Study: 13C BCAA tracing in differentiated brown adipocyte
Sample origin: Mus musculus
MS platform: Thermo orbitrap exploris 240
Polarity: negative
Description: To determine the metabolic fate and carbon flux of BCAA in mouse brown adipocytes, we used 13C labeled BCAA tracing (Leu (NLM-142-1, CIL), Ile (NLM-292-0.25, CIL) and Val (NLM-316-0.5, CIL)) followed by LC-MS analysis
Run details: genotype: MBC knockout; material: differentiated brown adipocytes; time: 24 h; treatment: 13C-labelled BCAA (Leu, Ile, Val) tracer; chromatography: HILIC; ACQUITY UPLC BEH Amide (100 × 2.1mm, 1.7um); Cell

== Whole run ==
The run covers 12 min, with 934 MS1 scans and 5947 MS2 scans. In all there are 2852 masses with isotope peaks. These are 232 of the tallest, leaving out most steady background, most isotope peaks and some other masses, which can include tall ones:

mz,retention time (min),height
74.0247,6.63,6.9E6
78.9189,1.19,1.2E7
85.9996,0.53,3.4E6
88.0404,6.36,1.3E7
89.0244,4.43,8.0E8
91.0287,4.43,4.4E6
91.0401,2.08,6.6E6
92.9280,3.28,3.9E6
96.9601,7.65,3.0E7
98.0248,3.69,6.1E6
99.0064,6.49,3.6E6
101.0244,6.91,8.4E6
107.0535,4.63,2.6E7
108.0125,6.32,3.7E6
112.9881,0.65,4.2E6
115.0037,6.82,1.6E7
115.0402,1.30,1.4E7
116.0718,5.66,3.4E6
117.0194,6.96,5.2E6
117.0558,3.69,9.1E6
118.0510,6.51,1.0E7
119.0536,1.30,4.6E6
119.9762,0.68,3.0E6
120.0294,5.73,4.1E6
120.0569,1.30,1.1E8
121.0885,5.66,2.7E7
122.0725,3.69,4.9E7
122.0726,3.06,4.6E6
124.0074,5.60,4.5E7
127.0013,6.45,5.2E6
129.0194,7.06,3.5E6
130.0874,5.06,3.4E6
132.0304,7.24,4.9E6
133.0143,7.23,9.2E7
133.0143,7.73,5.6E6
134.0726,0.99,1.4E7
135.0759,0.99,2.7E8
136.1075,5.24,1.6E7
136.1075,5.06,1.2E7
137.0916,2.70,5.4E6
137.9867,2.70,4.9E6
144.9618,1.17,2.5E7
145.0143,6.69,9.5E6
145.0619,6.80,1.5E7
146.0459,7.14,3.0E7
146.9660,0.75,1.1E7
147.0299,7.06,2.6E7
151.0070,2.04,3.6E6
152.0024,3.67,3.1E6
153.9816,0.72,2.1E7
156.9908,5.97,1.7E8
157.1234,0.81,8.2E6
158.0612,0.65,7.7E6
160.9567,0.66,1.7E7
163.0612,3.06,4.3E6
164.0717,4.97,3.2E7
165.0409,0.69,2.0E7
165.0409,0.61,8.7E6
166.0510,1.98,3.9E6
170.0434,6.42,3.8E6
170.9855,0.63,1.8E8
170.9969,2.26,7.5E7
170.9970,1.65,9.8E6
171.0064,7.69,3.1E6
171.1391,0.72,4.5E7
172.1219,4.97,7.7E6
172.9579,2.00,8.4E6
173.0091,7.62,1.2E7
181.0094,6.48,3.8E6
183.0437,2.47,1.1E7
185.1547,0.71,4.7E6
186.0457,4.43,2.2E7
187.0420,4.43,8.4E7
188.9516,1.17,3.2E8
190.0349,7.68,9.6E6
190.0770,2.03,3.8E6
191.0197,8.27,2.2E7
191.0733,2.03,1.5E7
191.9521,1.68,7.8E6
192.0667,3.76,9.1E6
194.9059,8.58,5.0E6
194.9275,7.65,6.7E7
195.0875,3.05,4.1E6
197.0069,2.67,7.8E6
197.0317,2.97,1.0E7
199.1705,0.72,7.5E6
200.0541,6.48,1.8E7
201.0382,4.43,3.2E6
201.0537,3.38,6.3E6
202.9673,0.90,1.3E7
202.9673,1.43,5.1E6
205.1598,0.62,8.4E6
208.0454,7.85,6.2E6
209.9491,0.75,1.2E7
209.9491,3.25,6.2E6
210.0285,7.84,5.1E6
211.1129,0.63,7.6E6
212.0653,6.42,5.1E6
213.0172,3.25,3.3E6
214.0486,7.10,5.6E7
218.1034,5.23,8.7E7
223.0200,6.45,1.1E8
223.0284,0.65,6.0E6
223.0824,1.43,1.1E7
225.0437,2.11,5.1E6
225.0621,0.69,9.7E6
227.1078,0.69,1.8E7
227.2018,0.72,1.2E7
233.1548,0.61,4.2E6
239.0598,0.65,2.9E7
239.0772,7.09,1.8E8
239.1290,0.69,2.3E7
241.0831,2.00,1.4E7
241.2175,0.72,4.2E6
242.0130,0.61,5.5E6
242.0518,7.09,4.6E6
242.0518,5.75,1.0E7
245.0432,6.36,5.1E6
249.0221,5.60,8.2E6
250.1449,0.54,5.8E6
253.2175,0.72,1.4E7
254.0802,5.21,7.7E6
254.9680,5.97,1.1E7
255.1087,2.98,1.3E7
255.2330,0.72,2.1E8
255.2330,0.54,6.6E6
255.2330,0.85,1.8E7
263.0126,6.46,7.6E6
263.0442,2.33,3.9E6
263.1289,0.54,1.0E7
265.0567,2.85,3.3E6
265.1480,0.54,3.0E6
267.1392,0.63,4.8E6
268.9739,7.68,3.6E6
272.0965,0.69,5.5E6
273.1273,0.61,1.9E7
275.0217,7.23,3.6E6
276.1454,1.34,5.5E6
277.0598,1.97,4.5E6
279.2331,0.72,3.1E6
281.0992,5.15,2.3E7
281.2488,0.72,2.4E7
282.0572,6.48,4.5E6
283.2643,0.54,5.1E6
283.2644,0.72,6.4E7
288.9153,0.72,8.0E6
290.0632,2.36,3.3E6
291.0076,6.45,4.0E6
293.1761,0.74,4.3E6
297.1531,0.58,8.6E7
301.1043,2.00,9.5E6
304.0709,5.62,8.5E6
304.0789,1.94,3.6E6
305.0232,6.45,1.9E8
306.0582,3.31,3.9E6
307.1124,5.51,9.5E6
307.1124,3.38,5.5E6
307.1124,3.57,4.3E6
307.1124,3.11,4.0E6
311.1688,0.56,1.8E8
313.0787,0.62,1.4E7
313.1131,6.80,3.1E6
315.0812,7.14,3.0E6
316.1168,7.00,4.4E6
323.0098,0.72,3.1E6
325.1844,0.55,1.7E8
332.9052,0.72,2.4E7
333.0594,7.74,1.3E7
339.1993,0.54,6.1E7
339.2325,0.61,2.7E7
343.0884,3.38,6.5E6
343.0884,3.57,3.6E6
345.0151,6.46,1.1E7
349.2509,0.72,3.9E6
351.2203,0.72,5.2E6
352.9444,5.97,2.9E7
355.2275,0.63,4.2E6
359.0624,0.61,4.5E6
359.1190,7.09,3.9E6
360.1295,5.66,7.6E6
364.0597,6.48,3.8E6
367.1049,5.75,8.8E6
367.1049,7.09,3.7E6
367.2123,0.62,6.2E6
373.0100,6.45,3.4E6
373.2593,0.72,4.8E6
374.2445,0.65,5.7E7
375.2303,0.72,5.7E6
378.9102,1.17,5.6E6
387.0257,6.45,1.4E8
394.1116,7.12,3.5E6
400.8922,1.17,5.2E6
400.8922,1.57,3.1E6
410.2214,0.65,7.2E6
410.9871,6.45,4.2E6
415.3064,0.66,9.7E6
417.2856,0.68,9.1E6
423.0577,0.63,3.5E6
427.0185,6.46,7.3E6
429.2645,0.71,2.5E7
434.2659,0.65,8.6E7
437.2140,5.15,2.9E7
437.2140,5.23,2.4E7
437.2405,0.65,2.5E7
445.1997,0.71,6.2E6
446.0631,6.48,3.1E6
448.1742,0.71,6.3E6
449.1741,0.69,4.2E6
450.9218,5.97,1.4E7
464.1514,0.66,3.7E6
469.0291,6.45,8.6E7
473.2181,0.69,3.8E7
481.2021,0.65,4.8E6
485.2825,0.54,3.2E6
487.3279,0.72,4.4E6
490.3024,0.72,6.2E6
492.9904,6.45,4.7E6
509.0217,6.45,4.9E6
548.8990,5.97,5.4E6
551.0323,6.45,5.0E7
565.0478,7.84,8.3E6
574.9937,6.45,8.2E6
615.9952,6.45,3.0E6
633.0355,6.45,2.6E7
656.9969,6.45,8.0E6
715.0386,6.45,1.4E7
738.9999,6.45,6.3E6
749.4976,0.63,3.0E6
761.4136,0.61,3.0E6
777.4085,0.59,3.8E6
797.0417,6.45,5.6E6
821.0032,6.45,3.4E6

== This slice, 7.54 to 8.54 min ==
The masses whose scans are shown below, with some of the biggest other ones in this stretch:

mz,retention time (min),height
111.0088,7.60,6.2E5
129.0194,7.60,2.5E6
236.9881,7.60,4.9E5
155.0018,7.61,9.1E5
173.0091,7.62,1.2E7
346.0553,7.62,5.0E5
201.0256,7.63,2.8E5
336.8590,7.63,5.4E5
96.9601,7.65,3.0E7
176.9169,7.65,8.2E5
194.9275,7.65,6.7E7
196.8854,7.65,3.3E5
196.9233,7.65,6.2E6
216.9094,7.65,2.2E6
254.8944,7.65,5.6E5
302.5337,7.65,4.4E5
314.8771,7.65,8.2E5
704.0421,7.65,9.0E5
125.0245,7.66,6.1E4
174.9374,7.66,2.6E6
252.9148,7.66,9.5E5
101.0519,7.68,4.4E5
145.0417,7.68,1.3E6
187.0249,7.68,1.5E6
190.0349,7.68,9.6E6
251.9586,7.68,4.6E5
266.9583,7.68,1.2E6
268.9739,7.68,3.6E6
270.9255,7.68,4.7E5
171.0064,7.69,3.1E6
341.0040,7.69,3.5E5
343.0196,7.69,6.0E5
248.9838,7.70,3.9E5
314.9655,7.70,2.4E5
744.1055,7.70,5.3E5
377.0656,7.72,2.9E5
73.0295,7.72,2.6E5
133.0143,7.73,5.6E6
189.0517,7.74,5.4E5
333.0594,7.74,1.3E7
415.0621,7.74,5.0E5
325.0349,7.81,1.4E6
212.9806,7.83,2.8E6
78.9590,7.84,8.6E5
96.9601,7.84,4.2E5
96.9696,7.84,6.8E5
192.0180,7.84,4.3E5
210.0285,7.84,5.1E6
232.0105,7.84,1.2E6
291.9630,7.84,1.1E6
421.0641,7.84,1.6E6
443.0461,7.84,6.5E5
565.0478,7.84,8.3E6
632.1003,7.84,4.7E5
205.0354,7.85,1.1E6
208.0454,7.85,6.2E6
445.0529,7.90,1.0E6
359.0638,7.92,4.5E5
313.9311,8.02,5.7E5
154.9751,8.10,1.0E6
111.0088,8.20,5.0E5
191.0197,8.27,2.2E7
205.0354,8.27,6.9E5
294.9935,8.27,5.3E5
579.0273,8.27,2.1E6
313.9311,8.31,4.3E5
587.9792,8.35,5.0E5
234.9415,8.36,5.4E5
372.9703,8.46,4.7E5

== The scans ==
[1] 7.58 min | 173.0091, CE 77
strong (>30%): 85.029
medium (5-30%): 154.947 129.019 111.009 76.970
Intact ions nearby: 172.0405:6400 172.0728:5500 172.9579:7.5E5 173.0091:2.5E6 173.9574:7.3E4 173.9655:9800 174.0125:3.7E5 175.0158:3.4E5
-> Likely Aconitic acid, O=C(O)C=C(CC(=O)O)C(=O)O (C6H6O6, [M-H]-). (p = 0.86). Likely class: Carboxylic acids and derivatives.
Assigned peaks:
85.029 = C4H5O2- loss of C2O4
111.009 = C5H3O3- loss of CH2O3
129.019 = C5H5O4- loss of CO2
Candidates for C6H6O6 [M-H]-, with the chance of each:
Aconitic acid, O=C(O)C=C(CC(=O)O)C(=O)O 86%
other 14%

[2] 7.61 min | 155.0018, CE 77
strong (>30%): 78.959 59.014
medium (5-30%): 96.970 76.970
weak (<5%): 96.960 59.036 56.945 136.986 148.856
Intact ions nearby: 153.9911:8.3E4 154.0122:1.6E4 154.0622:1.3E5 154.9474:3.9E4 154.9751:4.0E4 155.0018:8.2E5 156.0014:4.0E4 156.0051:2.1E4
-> Reads as inorganic or metal-containing ion. (p = 0.80)

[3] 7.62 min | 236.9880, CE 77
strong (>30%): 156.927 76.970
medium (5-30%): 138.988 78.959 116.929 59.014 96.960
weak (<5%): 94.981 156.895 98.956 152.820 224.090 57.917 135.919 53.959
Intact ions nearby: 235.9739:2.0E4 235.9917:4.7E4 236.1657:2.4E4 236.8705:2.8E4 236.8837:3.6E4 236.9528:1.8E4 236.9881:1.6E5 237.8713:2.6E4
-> Reads as inorganic or metal-containing ion. (p = 0.80)

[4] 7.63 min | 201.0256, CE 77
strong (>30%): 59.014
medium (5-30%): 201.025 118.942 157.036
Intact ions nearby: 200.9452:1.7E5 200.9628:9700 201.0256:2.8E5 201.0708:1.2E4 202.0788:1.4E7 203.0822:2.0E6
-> Ranked ion formulas (unconfirmed): C5H13O4S2- 0.15.

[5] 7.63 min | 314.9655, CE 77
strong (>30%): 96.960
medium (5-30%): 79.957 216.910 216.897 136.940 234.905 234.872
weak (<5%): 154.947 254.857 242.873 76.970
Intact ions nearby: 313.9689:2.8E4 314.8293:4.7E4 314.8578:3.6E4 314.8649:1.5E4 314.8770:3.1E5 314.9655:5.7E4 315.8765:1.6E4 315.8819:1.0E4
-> Reads as inorganic or metal-containing ion. (p = 0.80) The spectrum may be mixed.

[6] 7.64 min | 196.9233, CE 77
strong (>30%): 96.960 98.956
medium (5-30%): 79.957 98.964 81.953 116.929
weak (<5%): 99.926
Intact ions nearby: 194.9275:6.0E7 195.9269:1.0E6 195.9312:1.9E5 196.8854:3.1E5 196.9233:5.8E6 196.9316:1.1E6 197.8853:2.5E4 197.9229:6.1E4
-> Reads as inorganic or metal-containing ion. (p = 0.80)

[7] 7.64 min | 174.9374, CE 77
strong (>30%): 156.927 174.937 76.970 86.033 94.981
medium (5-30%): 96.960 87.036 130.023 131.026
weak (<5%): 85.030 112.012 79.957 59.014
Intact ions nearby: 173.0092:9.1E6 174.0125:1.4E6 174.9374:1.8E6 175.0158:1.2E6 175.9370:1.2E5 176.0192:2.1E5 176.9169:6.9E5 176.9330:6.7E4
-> Reads as inorganic or metal-containing ion. This scan alone may not settle the call. (p = 0.72)

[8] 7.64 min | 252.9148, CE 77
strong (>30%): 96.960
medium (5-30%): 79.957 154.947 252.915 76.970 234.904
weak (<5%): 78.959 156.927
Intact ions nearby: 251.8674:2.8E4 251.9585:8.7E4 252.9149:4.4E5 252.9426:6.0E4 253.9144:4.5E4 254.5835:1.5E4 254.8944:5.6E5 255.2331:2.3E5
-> Reads as inorganic or metal-containing ion. (p = 0.80)

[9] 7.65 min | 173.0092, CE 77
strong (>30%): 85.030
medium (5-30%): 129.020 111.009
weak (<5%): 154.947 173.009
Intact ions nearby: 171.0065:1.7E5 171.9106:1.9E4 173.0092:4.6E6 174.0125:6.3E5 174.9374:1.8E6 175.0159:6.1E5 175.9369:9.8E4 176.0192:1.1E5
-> Likely Aconitic acid, O=C(O)C=C(CC(=O)O)C(=O)O (C6H6O6, [M-H]-). (p = 0.88). Likely class: Carboxylic acids and derivatives.
Assigned peaks:
85.030 = C4H5O2- loss of C2O4
111.009 = C5H3O3- loss of CH2O3
129.020 = C5H5O4- loss of CO2
173.009 = C6H5O6- (precursor)
Candidates for C6H6O6 [M-H]-, with the chance of each:
Aconitic acid, O=C(O)C=C(CC(=O)O)C(=O)O 88%
other 12%

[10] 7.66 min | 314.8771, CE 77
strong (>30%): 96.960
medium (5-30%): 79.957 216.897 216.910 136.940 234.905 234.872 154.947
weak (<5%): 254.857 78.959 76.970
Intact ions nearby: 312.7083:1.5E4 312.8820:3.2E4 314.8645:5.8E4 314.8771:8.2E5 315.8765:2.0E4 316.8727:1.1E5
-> Reads as inorganic or metal-containing ion. (p = 0.80)

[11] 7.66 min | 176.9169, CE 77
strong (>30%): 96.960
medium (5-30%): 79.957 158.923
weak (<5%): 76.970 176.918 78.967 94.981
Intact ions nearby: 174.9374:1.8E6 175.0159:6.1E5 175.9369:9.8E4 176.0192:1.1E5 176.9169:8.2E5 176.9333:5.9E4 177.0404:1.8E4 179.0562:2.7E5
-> Reads as inorganic or metal-containing ion. (p = 0.80)

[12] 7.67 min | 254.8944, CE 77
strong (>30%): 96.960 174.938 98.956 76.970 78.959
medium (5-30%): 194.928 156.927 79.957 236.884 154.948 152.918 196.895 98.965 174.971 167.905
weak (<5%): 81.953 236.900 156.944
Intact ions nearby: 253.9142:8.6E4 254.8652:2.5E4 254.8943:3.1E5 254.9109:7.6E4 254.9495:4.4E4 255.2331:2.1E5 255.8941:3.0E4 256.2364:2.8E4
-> Reads as inorganic or metal-containing ion. (p = 0.80) The spectrum may be mixed.

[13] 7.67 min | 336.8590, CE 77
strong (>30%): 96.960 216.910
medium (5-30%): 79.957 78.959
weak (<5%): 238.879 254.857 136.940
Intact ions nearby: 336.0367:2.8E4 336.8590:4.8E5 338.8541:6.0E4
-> Reads as inorganic or metal-containing ion. (p = 0.80)

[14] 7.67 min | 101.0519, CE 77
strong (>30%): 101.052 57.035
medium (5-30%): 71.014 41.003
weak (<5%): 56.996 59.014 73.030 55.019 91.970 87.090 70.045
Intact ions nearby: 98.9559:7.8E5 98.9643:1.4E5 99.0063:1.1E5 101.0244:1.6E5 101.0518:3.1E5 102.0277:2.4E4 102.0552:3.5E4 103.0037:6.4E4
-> Tentative composition C5H7O2-. What was isolated is the M+2 isotope of that ion. (p = 0.64)

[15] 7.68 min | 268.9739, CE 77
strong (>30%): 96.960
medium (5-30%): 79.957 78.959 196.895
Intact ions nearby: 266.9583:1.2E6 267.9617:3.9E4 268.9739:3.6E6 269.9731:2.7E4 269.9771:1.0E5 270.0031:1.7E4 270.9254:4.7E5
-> Reads as inorganic or metal-containing ion. (p = 0.80)

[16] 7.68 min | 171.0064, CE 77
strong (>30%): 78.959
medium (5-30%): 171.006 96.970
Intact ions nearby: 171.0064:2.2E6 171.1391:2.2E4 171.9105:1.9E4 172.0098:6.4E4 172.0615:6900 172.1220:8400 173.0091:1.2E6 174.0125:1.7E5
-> Tentatively Glycerol 3-phosphate, O=P(O)(O)OCC(O)CO (C3H9O6P, [M-H]-). (p = 0.53).
Assigned peaks:
78.959 = O3P- loss of C3H8O3
96.970 = H2O4P- loss of C3H6O2
171.006 = C3H8O6P- (precursor)
Candidates for C3H9O6P [M-H]-, with the chance of each:
Glycerol 3-phosphate, O=P(O)(O)OCC(O)CO 53%
Glycerol 2-phosphate, O=P(O)(O)OC(CO)CO 23%
other 24%

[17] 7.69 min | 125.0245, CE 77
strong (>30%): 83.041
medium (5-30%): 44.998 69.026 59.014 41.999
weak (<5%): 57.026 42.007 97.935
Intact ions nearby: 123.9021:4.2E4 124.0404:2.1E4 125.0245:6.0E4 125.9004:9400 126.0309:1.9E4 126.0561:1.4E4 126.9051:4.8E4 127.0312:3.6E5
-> Likely formula C6H6O3 ([M-H]-, ion C6H5O3-). Some main peaks are unassigned, so the spectrum may be mixed.

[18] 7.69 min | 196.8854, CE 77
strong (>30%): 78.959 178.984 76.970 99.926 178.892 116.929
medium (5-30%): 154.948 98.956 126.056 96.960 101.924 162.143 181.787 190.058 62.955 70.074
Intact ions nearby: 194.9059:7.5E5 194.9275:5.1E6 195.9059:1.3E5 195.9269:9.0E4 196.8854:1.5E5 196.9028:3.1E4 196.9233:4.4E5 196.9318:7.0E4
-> Reads as inorganic or metal-containing ion. (p = 0.80) The spectrum may be mixed.

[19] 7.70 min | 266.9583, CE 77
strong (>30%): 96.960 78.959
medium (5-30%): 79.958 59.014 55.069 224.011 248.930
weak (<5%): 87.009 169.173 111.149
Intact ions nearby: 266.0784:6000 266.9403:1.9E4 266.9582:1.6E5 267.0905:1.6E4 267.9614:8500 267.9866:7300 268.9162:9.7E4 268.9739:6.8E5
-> Reads as inorganic or metal-containing ion. (p = 0.80)

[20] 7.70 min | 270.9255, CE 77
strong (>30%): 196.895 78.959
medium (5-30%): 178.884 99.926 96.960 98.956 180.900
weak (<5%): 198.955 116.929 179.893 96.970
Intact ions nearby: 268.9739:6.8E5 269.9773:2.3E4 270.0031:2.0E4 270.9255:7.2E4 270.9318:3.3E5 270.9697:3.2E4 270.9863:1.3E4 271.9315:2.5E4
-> Reads as inorganic or metal-containing ion. (p = 0.80) The spectrum may be mixed.

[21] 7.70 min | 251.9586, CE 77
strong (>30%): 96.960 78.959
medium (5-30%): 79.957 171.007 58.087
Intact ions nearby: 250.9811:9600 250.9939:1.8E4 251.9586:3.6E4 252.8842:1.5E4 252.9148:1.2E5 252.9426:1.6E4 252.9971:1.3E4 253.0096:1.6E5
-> Reads as inorganic or metal-containing ion. (p = 0.80)

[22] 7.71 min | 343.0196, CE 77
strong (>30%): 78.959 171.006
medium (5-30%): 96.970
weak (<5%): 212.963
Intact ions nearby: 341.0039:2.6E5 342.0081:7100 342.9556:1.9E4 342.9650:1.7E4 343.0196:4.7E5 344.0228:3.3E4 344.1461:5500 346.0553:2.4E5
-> Comes out with scan 16, and together they fit one molecule, C3H9O6P, as [M-H]- there and [2M-H]- here. The ion is then C6H17O12P2-.
Assigned peaks:
78.959 = O3P-
96.970 = H2O4P-
171.006 = C3H8O6P- loss of C3H9O6P

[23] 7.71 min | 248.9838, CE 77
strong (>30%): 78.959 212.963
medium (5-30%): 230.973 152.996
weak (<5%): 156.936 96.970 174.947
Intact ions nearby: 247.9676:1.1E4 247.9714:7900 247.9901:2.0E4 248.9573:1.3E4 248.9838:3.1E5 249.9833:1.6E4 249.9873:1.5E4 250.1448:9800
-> Reads as inorganic or metal-containing ion. (p = 0.80)

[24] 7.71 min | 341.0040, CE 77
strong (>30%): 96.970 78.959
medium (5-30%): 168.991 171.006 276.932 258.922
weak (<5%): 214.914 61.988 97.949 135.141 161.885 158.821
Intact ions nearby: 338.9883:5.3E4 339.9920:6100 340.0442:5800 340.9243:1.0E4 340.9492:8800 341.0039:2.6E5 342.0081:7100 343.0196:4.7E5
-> Likely formula C6H16O12P2 ([M-H]-, ion C6H15O12P2-). (p = 0.87).
Assigned peaks:
78.959 = O3P-
96.970 = H2O4P-
168.991 = C3H6O6P- loss of C3H9O6P
171.006 = C3H8O6P- loss of C3H7O6P
Candidates for C6H16O12P2 [M-H]-, with the chance of each:
1,6-di-o-phosphono-mannitol, O=P(O)(O)OCC(O)C(O)C(O)C(O)COP(=O)(O)O 14%
O=P(O)(O)OCC(O)C(O)C(O)C(O)C(O)P(=O)(O)O (in silico) 7%
O=P(O)(O)OCC(O)C(O)C(O)(CO)COP(=O)(O)O (in silico) 3%
other 76%

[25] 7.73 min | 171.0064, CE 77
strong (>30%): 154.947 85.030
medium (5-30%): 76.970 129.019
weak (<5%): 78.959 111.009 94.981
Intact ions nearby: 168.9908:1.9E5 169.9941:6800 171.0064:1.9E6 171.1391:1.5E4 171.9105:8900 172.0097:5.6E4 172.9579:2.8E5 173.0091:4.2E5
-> Reads as inorganic or metal-containing ion. (p = 0.80)

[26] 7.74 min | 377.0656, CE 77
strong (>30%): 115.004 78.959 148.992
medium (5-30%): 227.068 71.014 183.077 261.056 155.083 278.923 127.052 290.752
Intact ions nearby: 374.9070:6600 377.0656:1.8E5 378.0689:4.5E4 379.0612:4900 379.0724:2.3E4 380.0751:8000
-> Tentative composition C13H17N2O9S-. (p = 0.51).
Assigned peaks:
71.014 = C3H3O2-
115.004 = C4H3O4-
127.052 = C5H7N2O2-
148.992 = C4H5O4S-
155.083 = C7H11N2O2-
183.077 = C8H11N2O3- loss of C5H6O6S
227.068 = C9H11N2O5- loss of C4H6O4S
261.056 = C9H13N2O5S- loss of C4H4O4

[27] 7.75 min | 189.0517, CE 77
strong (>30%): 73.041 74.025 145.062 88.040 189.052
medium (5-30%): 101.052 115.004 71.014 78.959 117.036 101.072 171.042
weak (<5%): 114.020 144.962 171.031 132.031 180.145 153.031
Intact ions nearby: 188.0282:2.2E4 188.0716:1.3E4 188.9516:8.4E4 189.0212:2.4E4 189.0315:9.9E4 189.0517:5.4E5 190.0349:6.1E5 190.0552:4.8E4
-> [M-H]- of C6H10N2O5; probably Glycyl-dl-aspartic acid, NCC(=O)NC(CC(=O)O)C(=O)O or a near isomer. (p = 0.73). Likely class: Carboxylic acids and derivatives.
Assigned peaks:
71.014 = C3H3O2- loss of C3H6N2O3
73.041 = C2H5N2O- loss of C4H4O4
74.025 = C2H4NO2- loss of C4H5NO3
88.040 = C3H6NO2- loss of C3H3NO3
101.072 = C4H9N2O- loss of C2O4
114.020 = C4H4NO3- loss of C2H5NO2
115.004 = C4H3O4- loss of C2H6N2O
145.062 = C5H9N2O3- loss of CO2
171.042 = C6H7N2O4- loss of H2O
189.052 = C6H9N2O5- (precursor)

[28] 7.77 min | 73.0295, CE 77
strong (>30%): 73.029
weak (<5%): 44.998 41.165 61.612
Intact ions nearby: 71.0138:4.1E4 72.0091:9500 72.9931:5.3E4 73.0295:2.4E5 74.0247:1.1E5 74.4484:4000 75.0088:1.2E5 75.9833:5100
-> Likely formula C3H6O2 ([M-H]-, ion C3H5O2-). This scan alone may not settle the call. (p = 0.92).
Assigned peaks:
44.998 = CHO2- loss of C2H4
73.029 = C3H5O2- (precursor)
Candidates for C3H6O2 [M-H]-, with the chance of each:
propionate, CCC(=O)O 38%
Hydroxyacetone, CC(=O)CO 6%
Methyl acetate, COC(C)=O 5%
other 51%

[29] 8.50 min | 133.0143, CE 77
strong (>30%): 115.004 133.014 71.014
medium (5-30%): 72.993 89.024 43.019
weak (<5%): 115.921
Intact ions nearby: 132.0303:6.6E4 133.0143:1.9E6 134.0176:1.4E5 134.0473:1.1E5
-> C4H6O5, seen as [M-H]-. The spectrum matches Malic acid, O=C(O)CC(O)C(=O)O (MSI level 2). Compound class: Organic acids and derivatives / Hydroxy acids and derivatives.
Assigned peaks:
43.019 = C2H3O- loss of C2H2O4
71.014 = C3H3O2- loss of CH2O3
72.993 = C2HO3- loss of C2H4O2
89.024 = C3H5O3- loss of CO2
115.004 = C4H3O4- loss of H2O
133.014 = C4H5O5- (precursor)

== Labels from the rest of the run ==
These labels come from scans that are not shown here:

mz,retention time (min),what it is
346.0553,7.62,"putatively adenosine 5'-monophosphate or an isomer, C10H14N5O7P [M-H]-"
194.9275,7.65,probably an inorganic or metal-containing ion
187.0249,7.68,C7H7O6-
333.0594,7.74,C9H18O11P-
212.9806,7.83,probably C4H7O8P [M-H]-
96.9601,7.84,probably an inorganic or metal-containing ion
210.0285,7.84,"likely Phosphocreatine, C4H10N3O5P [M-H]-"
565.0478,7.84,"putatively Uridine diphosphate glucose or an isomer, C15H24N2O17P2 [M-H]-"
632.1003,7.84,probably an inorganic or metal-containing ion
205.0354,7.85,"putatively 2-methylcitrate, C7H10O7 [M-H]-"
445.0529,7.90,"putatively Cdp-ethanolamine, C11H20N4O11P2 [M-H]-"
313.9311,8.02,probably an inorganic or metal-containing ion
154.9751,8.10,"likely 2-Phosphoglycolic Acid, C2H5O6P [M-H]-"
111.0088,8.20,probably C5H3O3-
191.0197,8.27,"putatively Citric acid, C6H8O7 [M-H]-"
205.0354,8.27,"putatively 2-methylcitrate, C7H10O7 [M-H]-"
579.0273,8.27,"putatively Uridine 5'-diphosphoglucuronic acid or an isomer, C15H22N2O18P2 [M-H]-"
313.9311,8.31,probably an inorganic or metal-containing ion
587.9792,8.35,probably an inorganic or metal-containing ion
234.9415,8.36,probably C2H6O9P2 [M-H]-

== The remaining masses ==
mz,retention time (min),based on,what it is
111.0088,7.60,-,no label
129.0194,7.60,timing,probably an in-source fragment of the molecule that gives 173.0091 (likely Aconitic acid)
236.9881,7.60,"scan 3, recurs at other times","probably an inorganic or metal-containing ion (perhaps background, or a peak's tail)"
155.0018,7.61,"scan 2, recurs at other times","probably an inorganic or metal-containing ion (perhaps background, or a peak's tail)"
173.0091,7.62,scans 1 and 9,"likely Aconitic acid, C6H6O6 [M-H]-"
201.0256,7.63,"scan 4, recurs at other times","no label (perhaps background, or a peak's tail)"
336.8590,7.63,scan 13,probably an inorganic or metal-containing ion
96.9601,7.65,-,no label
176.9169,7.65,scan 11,probably an inorganic or metal-containing ion
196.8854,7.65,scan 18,probably an inorganic or metal-containing ion
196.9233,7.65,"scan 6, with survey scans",probably an isotope peak of 194.9275
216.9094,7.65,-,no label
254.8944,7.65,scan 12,probably an inorganic or metal-containing ion
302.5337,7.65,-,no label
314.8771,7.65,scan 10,probably an inorganic or metal-containing ion
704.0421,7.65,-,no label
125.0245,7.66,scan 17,probably C6H6O3 [M-H]- (the spectrum may be mixed)
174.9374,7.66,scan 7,probably an inorganic or metal-containing ion
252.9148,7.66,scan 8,probably an inorganic or metal-containing ion
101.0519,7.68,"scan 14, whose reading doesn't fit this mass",no label
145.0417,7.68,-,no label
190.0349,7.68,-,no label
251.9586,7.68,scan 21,probably an inorganic or metal-containing ion
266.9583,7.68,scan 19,probably an inorganic or metal-containing ion
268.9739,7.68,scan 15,probably an inorganic or metal-containing ion
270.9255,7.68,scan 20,probably an inorganic or metal-containing ion
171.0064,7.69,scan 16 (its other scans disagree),"tentatively Glycerol 3-phosphate, C3H9O6P [M-H]-"
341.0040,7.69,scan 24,probably C6H16O12P2 [M-H]-
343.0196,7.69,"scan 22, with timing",probably [2M-H]- of the molecule that gives 171.0064 (tentatively Glycerol 3-phosphate)
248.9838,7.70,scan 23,probably an inorganic or metal-containing ion
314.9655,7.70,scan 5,probably an inorganic or metal-containing ion
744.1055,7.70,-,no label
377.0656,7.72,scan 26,tentatively C13H17N2O9S-
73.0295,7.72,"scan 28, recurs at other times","probably C3H6O2 [M-H]- (perhaps background, or a peak's tail)"
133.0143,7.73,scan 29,"putatively Malic acid, C4H6O5 [M-H]-"
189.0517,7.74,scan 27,"likely Glycyl-dl-aspartic acid or an isomer, C6H10N2O5 [M-H]-"
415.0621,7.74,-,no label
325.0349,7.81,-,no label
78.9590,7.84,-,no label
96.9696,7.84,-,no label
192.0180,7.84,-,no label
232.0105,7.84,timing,probably [M+Na-2H]- of the molecule that gives 210.0285 (likely Phosphocreatine)
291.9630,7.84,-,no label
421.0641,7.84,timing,probably [2M-H]- of the molecule that gives 210.0285 (likely Phosphocreatine)
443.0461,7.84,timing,probably [2M+Na-2H]- of the molecule that gives 210.0285 (likely Phosphocreatine)
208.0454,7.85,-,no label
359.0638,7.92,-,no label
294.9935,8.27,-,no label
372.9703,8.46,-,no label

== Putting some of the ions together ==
- At 7.62 min, 2 masses probably come from one molecule, likely Aconitic acid (C6H6O6): 173.0091 [M-H]- and 129.0194 fragment.
- At 7.69 min, 2 masses probably come from one molecule, tentatively Glycerol 3-phosphate (C3H9O6P): 171.0064 [M-H]- and 343.0196 [2M-H]-.
- At 7.84 min, 4 masses probably come from one molecule, likely Phosphocreatine (C4H10N3O5P): 210.0285 [M-H]-, 232.0105 [M+Na-2H]-, 421.0641 [2M-H]- and 443.0461 [2M+Na-2H]-.